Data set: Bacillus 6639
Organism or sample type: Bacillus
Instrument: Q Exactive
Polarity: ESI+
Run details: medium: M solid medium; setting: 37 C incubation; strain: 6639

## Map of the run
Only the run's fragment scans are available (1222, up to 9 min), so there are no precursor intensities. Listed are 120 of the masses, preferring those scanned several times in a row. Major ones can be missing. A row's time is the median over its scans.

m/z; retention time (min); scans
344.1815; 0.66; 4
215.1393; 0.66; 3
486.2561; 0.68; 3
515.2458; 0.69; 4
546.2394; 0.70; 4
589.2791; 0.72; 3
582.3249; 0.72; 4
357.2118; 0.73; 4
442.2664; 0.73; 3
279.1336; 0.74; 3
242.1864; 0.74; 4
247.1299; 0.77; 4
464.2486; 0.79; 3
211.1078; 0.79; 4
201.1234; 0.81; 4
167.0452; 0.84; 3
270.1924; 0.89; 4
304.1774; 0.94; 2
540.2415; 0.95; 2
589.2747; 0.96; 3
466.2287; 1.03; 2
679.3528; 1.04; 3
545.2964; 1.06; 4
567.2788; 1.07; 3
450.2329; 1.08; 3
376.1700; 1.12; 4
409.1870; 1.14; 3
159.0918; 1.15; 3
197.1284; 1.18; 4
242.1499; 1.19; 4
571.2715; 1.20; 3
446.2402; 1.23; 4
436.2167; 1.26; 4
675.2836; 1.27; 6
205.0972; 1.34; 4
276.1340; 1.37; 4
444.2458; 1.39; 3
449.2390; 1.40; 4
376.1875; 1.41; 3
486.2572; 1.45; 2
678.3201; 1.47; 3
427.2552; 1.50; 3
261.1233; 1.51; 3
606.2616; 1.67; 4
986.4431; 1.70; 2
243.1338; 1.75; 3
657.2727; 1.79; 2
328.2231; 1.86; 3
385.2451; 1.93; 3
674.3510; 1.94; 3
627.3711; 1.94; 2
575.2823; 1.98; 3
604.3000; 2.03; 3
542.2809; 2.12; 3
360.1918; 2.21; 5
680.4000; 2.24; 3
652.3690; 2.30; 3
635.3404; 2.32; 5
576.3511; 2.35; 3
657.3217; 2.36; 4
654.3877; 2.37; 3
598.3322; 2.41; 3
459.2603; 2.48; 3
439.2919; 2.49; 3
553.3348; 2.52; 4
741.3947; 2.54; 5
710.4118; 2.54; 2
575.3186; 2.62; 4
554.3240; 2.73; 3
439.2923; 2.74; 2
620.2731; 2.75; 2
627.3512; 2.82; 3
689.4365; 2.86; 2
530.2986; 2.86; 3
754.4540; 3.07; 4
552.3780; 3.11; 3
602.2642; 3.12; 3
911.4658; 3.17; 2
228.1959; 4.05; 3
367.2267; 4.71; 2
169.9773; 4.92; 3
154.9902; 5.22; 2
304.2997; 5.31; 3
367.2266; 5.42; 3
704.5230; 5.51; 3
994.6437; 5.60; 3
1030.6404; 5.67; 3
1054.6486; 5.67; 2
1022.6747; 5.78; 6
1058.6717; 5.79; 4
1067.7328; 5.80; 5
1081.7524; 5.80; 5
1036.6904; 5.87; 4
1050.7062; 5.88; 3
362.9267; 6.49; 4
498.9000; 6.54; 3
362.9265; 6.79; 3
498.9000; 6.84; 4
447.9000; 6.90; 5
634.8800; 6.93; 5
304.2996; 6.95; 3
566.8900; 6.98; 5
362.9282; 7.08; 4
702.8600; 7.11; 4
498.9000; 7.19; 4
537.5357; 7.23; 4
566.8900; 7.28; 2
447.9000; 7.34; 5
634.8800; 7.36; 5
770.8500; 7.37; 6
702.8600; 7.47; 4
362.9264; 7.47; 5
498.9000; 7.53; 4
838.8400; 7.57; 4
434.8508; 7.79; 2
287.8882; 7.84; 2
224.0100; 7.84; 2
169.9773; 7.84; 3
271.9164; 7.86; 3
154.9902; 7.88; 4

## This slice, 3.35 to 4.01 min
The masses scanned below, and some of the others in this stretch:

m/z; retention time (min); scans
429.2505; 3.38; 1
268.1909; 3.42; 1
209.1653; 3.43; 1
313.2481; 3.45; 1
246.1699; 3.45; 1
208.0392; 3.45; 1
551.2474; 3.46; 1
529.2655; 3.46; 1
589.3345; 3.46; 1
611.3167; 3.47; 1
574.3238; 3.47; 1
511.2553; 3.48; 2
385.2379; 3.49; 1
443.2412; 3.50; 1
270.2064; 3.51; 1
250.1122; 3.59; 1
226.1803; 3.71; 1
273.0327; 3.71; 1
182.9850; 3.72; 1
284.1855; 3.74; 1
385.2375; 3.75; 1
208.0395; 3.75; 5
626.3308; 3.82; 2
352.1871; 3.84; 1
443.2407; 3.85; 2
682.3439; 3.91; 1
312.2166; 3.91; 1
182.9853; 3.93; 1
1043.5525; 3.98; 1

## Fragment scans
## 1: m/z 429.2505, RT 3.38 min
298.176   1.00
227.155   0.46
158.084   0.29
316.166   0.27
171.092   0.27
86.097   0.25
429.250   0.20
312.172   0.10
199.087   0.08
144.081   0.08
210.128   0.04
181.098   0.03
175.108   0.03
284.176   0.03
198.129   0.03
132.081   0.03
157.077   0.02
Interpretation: Assigned product ions: 298.176 C14H24N3O4+, 227.155 C15H19N2+. Ion C23H33N4O4+, likely [M+H]+ of C23H32N4O4; structure open.

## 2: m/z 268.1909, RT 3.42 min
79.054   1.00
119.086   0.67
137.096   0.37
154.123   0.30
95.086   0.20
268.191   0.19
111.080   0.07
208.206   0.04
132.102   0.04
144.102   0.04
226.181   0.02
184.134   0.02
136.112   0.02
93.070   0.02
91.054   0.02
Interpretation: Assigned ions: 154.123 C9H16NO+, 137.096 C9H13O+, 119.086 C9H11+, 111.080 C7H11O+, 95.086 C7H11+, 79.054 C6H7+. Ion formula C15H26NO3+; adduct and structure open.

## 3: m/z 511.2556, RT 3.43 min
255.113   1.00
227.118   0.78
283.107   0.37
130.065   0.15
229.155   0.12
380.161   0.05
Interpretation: Assigned product ions: 283.107 C16H15N2O3+, 255.113 C15H15N2O2+, 227.118 C14H15N2O+. Ion C27H35N4O6+, likely [M+H]+ of C27H34N4O6; structure open.

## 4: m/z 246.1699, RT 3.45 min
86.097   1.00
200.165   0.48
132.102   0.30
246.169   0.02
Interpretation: Fragment formulas: 200.165 C11H22NO2+, 132.102 C6H14NO2+, 86.097 C5H12N+. Ion formula C12H24NO4+; adduct and structure open. Likely class: Carboxylic acids and derivatives.

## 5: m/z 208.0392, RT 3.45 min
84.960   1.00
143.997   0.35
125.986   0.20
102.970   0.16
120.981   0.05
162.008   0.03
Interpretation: Likely calcium adduct ion: CaC7H10N3O2+.

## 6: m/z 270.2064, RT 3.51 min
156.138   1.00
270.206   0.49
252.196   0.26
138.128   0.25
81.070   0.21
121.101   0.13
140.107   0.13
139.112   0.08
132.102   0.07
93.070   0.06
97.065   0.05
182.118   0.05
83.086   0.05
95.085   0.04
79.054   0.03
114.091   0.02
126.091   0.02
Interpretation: Fragment formulas: 252.196 C15H26NO2+, 156.138 C9H18NO+, 138.128 C9H16N+, 81.070 C6H9+. Ion C15H28NO3+, likely [M+H]+ of C15H27NO3; structure open.

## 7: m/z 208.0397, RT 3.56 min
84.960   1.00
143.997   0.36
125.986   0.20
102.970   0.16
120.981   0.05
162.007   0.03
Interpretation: Likely calcium adduct ion: CaC7H10N3O2+.

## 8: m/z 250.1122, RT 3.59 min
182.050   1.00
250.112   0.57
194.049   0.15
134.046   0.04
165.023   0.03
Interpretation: Precursor loses C4H8 to 194.049, C5H8 to 182.050. Peaks explained: 194.049 C7H8N5S+, 182.050 C6H8N5S+. Tentatively N-(3-methylbut-2-enyl)-2-methylsulfanyl-7H-purin-6-amine, CSc1nc(NCC=C(C)C)c2[nH]cnc2n1 (C11H15N5S, [M+H]+).
Chance of each structure for C11H15N5S [M+H]+: N-(3-methylbut-2-enyl)-2-methylsulfanyl-7H-purin-6-amine, CSc1nc(NCC=C(C)C)c2[nH]cnc2n1, p=61%; other, p=39%

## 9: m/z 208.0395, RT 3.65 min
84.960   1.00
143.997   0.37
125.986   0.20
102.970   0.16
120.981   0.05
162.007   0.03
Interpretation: Likely calcium adduct ion: CaC7H10N3O2+.

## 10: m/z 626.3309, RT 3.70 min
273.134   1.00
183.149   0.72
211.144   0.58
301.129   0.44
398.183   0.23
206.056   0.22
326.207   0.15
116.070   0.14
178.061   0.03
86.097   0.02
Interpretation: Assigned product ions: 301.129 C15H17N4O3+, 273.134 C14H17N4O2+, 211.144 C11H19N2O2+, 183.149 C10H19N2O+. Ion C31H44N7O7+, likely [M+H]+ of C31H43N7O7; structure open.

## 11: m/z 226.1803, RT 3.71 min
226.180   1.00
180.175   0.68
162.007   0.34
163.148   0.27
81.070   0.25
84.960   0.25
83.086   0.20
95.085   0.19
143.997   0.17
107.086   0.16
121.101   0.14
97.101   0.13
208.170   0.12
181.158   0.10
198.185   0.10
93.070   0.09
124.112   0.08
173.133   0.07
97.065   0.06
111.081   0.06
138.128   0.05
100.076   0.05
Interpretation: Precursor loses H2O to 208.170, CO to 198.185, CH3NO to 181.158, CH2O2 to 180.175. Tentative composition C13H24NO2+.

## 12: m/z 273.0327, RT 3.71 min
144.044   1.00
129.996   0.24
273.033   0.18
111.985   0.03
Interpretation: Assigned ions: 144.044 C9H6NO+, 129.996 C4H4NO2S+. Likely Indolokine A5, O=C(O)c1csc(C(=O)c2c[nH]c3ccccc23)n1 (C13H8N2O3S, [M+H]+). Likely class: Indoles and derivatives.
Chance of each structure for C13H8N2O3S [M+H]+: Indolokine A5, O=C(O)c1csc(C(=O)c2c[nH]c3ccccc23)n1, p=73%; 1H-indole-3-carbonyl 1,3-thiazole-4-carboxylate, O=C(OC(=O)c1c[nH]c2ccccc12)c1cscn1, p=3%; other, p=24%

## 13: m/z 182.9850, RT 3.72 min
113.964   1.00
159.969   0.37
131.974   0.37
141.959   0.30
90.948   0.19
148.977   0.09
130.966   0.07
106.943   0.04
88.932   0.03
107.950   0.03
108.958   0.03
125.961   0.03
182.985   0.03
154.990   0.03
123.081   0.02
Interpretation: Reads as inorganic or metal-containing ion.

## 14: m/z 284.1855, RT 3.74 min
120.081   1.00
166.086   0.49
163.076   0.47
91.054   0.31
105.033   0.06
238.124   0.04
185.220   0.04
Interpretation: Tentative composition C15H26NO4+. This spectrum alone may not be enough to confirm it.

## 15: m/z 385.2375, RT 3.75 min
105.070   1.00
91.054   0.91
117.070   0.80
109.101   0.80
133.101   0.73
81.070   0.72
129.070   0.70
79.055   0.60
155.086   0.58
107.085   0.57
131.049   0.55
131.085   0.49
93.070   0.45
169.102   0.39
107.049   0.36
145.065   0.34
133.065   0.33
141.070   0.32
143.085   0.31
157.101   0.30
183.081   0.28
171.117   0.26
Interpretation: Peaks explained: 117.070 C9H9+, 109.101 C8H13+, 105.070 C8H9+, 91.054 C7H7+. Ion formula C24H33O4+; adduct and structure open.
Chance of each structure for C24H34O5 [M+H-H2O]+: macrolactin F, CC1CCCC=CCCC(=O)CC(O)CC=CC=CC(O)CC=CC=CC(=O)O1, p=9%; CCC1CCCC(O)C(C)C(=O)C=CC=CCC(O)CC=CC=CC=CC(=O)O1, p=5%; other, p=86%

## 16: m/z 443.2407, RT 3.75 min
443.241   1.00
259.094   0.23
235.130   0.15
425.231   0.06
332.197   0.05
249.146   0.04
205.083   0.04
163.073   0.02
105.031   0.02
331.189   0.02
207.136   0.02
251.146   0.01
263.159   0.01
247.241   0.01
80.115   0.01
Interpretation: Precursor loses H2O to 425.231. Peaks explained: 425.231 C24H34NaO5+, 259.094 C13H16NaO4+, 249.146 C13H22NaO3+, 235.130 C12H20NaO3+. Tentatively the lipid FA 24:6;O4 (C24H36O6, [M+Na]+).

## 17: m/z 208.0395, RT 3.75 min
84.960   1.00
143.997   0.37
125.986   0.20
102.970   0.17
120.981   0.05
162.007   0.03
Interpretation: Likely calcium adduct ion: CaC7H10N3O2+.

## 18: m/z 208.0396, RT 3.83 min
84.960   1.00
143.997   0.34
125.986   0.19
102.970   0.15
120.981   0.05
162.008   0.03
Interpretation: Likely calcium adduct ion: CaC7H10N3O2+.

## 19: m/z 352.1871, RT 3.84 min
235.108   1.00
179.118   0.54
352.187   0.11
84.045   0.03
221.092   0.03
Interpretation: Candidate ion formulas, none certain: C17H26N3O5+, score 0.80. If right, neutral C17H25N3O5, [M+H]+. Assuming C17H26N3O5+: fragment formulas: 235.108 C12H15N2O3+, 179.118 C10H15N2O+.

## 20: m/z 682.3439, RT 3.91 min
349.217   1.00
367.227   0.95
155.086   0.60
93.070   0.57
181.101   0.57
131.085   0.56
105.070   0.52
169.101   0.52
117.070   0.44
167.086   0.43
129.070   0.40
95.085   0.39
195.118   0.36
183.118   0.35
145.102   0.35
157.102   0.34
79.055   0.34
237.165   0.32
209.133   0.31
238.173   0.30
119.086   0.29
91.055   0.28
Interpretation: Fragment formulas: 367.227 C24H31O3+, 349.217 C24H29O2+, 155.086 C12H11+, 93.070 C7H9+. Ion C34H52NO13+, likely [M+NH4]+ of C34H48O13; structure open.
Chance of each structure for C34H48O13 [M+NH4]+: Macrolactin W, CC1CCCC=CC=CC(O)CC(O)CC=CC=CC(OC(=O)CCC(=O)OC2OC(CO)C(O)C(O)C2O)CC=CC=CC(=O)O1, p=16%; CC1CCCC=CC=CC(O)CC(O)CC=CC=CC(OC2OC(COC(=O)CCC(=O)O)C(O)C(O)C2O)CC=CC=CC(=O)O1, p=14%; other, p=70%

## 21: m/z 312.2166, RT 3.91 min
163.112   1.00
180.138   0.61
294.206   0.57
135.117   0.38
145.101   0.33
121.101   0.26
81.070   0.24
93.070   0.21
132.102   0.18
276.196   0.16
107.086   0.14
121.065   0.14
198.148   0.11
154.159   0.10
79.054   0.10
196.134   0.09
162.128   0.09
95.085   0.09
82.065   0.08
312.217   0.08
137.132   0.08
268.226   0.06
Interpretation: Fragment formulas: 294.206 C17H28NO3+, 180.138 C11H18NO+, 163.112 C11H15O+, 145.101 C11H13+, 135.117 C10H15+, 121.101 C9H13+. Ion formula C17H30NO4+; adduct and structure open.

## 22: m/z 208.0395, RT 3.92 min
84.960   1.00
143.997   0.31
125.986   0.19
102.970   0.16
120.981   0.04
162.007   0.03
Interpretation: Likely calcium adduct ion: CaC7H10N3O2+.

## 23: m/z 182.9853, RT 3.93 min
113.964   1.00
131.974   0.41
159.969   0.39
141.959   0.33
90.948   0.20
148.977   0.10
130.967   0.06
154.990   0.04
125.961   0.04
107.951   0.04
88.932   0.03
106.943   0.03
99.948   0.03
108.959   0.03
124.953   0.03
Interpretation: Reads as inorganic or metal-containing ion.

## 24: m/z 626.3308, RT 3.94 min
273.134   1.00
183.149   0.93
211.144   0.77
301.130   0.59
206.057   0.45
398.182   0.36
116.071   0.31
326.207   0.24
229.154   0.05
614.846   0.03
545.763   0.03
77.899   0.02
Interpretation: Assigned product ions: 398.182 C20H24N5O4+, 301.130 C15H17N4O3+, 211.144 C11H19N2O2+, 206.057 C9H8N3O3+, 183.149 C10H19N2O+, 116.071 C5H10NO2+. Ion C31H44N7O7+, likely [M+H]+ of C31H43N7O7; structure open.

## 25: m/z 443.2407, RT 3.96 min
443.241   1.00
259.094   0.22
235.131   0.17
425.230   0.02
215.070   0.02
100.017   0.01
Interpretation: Tentatively the lipid FA 24:6;O4 (C24H36O6, [M+Na]+).

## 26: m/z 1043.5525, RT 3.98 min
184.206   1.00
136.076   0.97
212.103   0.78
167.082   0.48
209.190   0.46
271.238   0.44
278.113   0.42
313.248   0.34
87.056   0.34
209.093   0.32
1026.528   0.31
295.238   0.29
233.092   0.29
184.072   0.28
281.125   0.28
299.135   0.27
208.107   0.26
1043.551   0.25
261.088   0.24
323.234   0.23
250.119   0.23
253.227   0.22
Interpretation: Precursor loses NH3 to 1026.528. Assigned ions: 212.103 C9H14N3O3+, 184.206 C12H26N+, 167.082 C8H11N2O2+, 136.076 C8H10NO+. Tentatively Iturin A, CC(C)CCCCCCCCC1CC(=O)NC(CC(N)=O)C(=O)NC(Cc2ccc(O)cc2)C(=O)NC(CC(N)=O)C(=O)NC(CCC(N)=O)C(=O)N2CCCC2C(=O)NC(CC(N)=O)C(=O)NC(CO)C(=O)N1 or a related isomer (C48H74N12O14, [M+H]+). Likely class: Peptidomimetics.

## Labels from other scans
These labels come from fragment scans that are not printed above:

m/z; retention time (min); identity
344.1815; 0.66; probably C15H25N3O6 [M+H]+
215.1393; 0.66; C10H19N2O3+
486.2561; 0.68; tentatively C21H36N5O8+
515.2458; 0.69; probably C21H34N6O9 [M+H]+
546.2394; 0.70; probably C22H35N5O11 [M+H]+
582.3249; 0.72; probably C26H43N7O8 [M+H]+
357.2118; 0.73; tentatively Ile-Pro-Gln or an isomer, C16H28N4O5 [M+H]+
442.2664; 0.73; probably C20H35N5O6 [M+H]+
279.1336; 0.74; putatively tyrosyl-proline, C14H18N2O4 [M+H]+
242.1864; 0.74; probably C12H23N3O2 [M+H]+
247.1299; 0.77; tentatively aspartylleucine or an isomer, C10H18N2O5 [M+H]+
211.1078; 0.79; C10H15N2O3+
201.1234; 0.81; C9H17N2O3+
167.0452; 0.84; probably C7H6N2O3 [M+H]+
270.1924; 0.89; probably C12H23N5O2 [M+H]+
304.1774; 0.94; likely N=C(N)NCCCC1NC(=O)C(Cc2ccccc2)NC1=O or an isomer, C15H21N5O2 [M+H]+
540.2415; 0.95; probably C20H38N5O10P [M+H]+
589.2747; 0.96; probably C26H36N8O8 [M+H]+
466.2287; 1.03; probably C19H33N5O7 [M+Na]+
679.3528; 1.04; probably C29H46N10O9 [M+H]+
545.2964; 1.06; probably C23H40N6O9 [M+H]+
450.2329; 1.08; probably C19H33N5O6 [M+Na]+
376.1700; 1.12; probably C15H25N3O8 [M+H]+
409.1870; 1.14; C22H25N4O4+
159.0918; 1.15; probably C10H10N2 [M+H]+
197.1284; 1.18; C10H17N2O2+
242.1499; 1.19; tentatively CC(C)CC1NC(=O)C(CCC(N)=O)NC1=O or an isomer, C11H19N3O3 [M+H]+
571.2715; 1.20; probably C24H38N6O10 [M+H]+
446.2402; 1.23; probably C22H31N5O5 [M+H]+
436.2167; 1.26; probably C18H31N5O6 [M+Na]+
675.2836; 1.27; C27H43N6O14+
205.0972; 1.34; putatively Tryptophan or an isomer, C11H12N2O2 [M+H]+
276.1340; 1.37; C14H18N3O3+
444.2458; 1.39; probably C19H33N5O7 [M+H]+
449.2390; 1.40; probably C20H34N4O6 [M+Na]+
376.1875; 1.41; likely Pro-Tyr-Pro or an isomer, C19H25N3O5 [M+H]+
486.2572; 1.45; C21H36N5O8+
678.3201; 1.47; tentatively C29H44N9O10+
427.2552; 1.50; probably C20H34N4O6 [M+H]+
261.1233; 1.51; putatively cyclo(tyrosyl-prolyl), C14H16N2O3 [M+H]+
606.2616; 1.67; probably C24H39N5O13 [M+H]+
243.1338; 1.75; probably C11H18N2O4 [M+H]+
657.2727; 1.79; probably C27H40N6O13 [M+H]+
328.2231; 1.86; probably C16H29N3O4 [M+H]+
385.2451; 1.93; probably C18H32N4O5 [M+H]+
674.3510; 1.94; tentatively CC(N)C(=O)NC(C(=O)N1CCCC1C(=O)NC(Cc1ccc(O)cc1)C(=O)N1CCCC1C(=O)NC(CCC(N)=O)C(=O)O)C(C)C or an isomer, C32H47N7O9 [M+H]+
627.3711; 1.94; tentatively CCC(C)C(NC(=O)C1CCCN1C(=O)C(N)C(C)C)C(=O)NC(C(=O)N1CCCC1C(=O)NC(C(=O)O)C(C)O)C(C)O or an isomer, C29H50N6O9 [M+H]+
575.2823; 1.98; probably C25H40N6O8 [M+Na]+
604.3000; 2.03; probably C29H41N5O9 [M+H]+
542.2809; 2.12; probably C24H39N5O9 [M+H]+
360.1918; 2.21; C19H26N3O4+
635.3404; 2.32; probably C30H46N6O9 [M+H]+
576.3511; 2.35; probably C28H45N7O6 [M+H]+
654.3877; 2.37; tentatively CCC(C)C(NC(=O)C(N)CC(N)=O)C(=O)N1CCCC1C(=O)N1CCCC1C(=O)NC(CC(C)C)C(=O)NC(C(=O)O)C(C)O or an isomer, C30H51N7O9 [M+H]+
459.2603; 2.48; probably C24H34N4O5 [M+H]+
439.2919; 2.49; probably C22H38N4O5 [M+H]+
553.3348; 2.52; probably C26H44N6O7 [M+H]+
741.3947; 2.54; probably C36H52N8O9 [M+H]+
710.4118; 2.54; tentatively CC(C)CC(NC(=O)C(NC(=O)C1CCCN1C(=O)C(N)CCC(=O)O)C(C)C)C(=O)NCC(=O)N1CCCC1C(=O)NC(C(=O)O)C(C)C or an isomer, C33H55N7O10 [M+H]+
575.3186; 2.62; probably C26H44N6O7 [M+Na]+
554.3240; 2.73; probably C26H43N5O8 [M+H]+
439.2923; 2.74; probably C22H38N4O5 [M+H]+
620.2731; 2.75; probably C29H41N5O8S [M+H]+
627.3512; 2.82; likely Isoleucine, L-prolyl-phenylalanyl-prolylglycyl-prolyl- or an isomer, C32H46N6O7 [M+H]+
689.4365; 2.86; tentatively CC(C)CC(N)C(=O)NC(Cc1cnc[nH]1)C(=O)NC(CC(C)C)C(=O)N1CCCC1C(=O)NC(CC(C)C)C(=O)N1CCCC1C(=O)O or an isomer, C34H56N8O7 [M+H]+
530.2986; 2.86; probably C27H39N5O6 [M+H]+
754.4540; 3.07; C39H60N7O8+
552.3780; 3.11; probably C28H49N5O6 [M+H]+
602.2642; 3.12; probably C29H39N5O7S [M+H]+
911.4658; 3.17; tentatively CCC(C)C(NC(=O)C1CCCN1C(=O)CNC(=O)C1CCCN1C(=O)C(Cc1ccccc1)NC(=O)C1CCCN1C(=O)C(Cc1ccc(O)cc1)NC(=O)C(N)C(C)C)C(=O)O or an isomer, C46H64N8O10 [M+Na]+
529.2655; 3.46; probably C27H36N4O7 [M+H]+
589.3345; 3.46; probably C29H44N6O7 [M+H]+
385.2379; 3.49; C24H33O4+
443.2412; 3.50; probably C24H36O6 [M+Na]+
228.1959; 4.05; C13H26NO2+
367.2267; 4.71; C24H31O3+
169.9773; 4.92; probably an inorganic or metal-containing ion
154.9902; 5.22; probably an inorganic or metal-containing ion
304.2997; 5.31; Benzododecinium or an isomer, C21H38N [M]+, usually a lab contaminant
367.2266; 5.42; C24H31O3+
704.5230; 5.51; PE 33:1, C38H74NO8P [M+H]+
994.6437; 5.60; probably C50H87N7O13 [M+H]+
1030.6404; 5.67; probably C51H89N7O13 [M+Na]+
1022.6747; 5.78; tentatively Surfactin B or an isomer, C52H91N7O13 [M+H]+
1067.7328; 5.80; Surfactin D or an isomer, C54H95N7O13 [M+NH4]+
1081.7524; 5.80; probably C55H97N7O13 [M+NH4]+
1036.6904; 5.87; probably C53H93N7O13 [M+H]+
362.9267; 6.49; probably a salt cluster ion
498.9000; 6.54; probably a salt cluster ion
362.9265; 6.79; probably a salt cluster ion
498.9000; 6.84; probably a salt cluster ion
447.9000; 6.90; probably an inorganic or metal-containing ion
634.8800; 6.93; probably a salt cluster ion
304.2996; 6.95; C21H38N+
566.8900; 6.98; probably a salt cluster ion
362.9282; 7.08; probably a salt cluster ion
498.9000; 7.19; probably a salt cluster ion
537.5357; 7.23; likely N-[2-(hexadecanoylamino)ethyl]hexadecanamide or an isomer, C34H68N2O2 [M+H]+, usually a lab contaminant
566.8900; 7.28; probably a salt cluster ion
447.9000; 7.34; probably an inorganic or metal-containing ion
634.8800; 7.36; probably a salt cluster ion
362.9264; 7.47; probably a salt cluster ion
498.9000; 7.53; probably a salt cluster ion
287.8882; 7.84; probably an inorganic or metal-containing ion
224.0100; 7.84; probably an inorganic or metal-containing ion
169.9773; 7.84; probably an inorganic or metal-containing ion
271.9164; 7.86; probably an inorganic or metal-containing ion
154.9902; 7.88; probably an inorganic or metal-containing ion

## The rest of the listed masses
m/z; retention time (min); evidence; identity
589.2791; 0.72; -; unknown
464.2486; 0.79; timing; probably [M+Na]+ of the molecule that gives 442.2664 (C20H35N5O6)
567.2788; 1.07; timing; probably [M+Na]+ of the molecule that gives 545.2964 (C23H40N6O9)
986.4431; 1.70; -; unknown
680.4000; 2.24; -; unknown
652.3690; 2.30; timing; probably [M+NH4]+ of the molecule that gives 635.3404 (C30H46N6O9)
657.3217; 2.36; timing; probably [M+Na]+ of the molecule that gives 635.3404 (C30H46N6O9)
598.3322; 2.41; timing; probably [M+Na]+ of the molecule that gives 576.3511 (C28H45N7O6)
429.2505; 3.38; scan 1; probably C23H32N4O4 [M+H]+
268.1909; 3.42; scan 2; C15H26NO3+
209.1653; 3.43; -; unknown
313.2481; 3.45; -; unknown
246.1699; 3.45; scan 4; C12H24NO4+
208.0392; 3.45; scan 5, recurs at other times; probably a calcium adduct ion (perhaps background, or a peak's tail)
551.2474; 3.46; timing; probably [M+Na]+ of the molecule that gives 529.2655 (C27H36N4O7)
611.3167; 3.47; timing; probably [M+Na]+ of the molecule that gives 589.3345 (C29H44N6O7)
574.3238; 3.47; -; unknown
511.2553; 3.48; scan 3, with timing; probably [M+H-H2O]+ of the molecule that gives 529.2655 (C27H36N4O7)
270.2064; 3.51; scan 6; probably C15H27NO3 [M+H]+
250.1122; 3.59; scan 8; tentatively N-(3-methylbut-2-enyl)-2-methylsulfanyl-7H-purin-6-amine, C11H15N5S [M+H]+
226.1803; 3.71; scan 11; tentatively C13H24NO2+
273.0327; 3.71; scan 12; likely Indolokine A5, C13H8N2O3S [M+H]+
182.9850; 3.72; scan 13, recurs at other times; probably an inorganic or metal-containing ion (perhaps background, or a peak's tail)
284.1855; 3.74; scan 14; tentatively C15H26NO4+
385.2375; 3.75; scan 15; C24H33O4+
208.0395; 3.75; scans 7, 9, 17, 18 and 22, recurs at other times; probably a calcium adduct ion (perhaps background, or a peak's tail)
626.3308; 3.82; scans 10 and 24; probably C31H43N7O7 [M+H]+
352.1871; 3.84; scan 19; unknown
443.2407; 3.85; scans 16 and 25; tentatively FA 24:6;O4, C24H36O6 [M+Na]+
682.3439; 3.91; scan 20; probably C34H48O13 [M+NH4]+
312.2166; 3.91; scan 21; C17H30NO4+
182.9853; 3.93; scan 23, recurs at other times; probably an inorganic or metal-containing ion (perhaps background, or a peak's tail)
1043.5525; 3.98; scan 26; tentatively Iturin A or an isomer, C48H74N12O14 [M+H]+
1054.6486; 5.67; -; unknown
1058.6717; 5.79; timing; probably [M+Na]+ of the molecule that gives 1036.6904 (C53H93N7O13)
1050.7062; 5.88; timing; probably [M+H]+ of the molecule that gives 1067.7328 (Surfactin D or an isomer)
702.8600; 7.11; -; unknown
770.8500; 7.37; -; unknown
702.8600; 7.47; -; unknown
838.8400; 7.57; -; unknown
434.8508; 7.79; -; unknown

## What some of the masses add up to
- At 0.73 min, 2 masses probably come from one molecule, C20H35N5O6: 442.2664 [M+H]+ and 464.2486 [M+Na]+.
- At 1.06 min, 2 masses probably come from one molecule, C23H40N6O9: 545.2964 [M+H]+ and 567.2788 [M+Na]+.
- At 2.32 min, 3 masses probably come from one molecule, C30H46N6O9: 635.3404 [M+H]+, 657.3217 [M+Na]+ and 652.3690 [M+NH4]+.
- At 2.35 min, 2 masses probably come from one molecule, C28H45N7O6: 576.3511 [M+H]+ and 598.3322 [M+Na]+.
- At 3.46 min, 3 masses probably come from one molecule, C27H36N4O7: 529.2655 [M+H]+, 551.2474 [M+Na]+ and 511.2553 [M+H-H2O]+.
- At 3.46 min, 2 masses probably come from one molecule, C29H44N6O7: 589.3345 [M+H]+ and 611.3167 [M+Na]+.
- At 5.80 min, 2 masses probably come from one molecule, Surfactin D or an isomer (C54H95N7O13): 1067.7328 [M+NH4]+ and 1050.7062 [M+H]+.
- At 5.87 min, 2 masses probably come from one molecule, C53H93N7O13: 1036.6904 [M+H]+ and 1058.6717 [M+Na]+.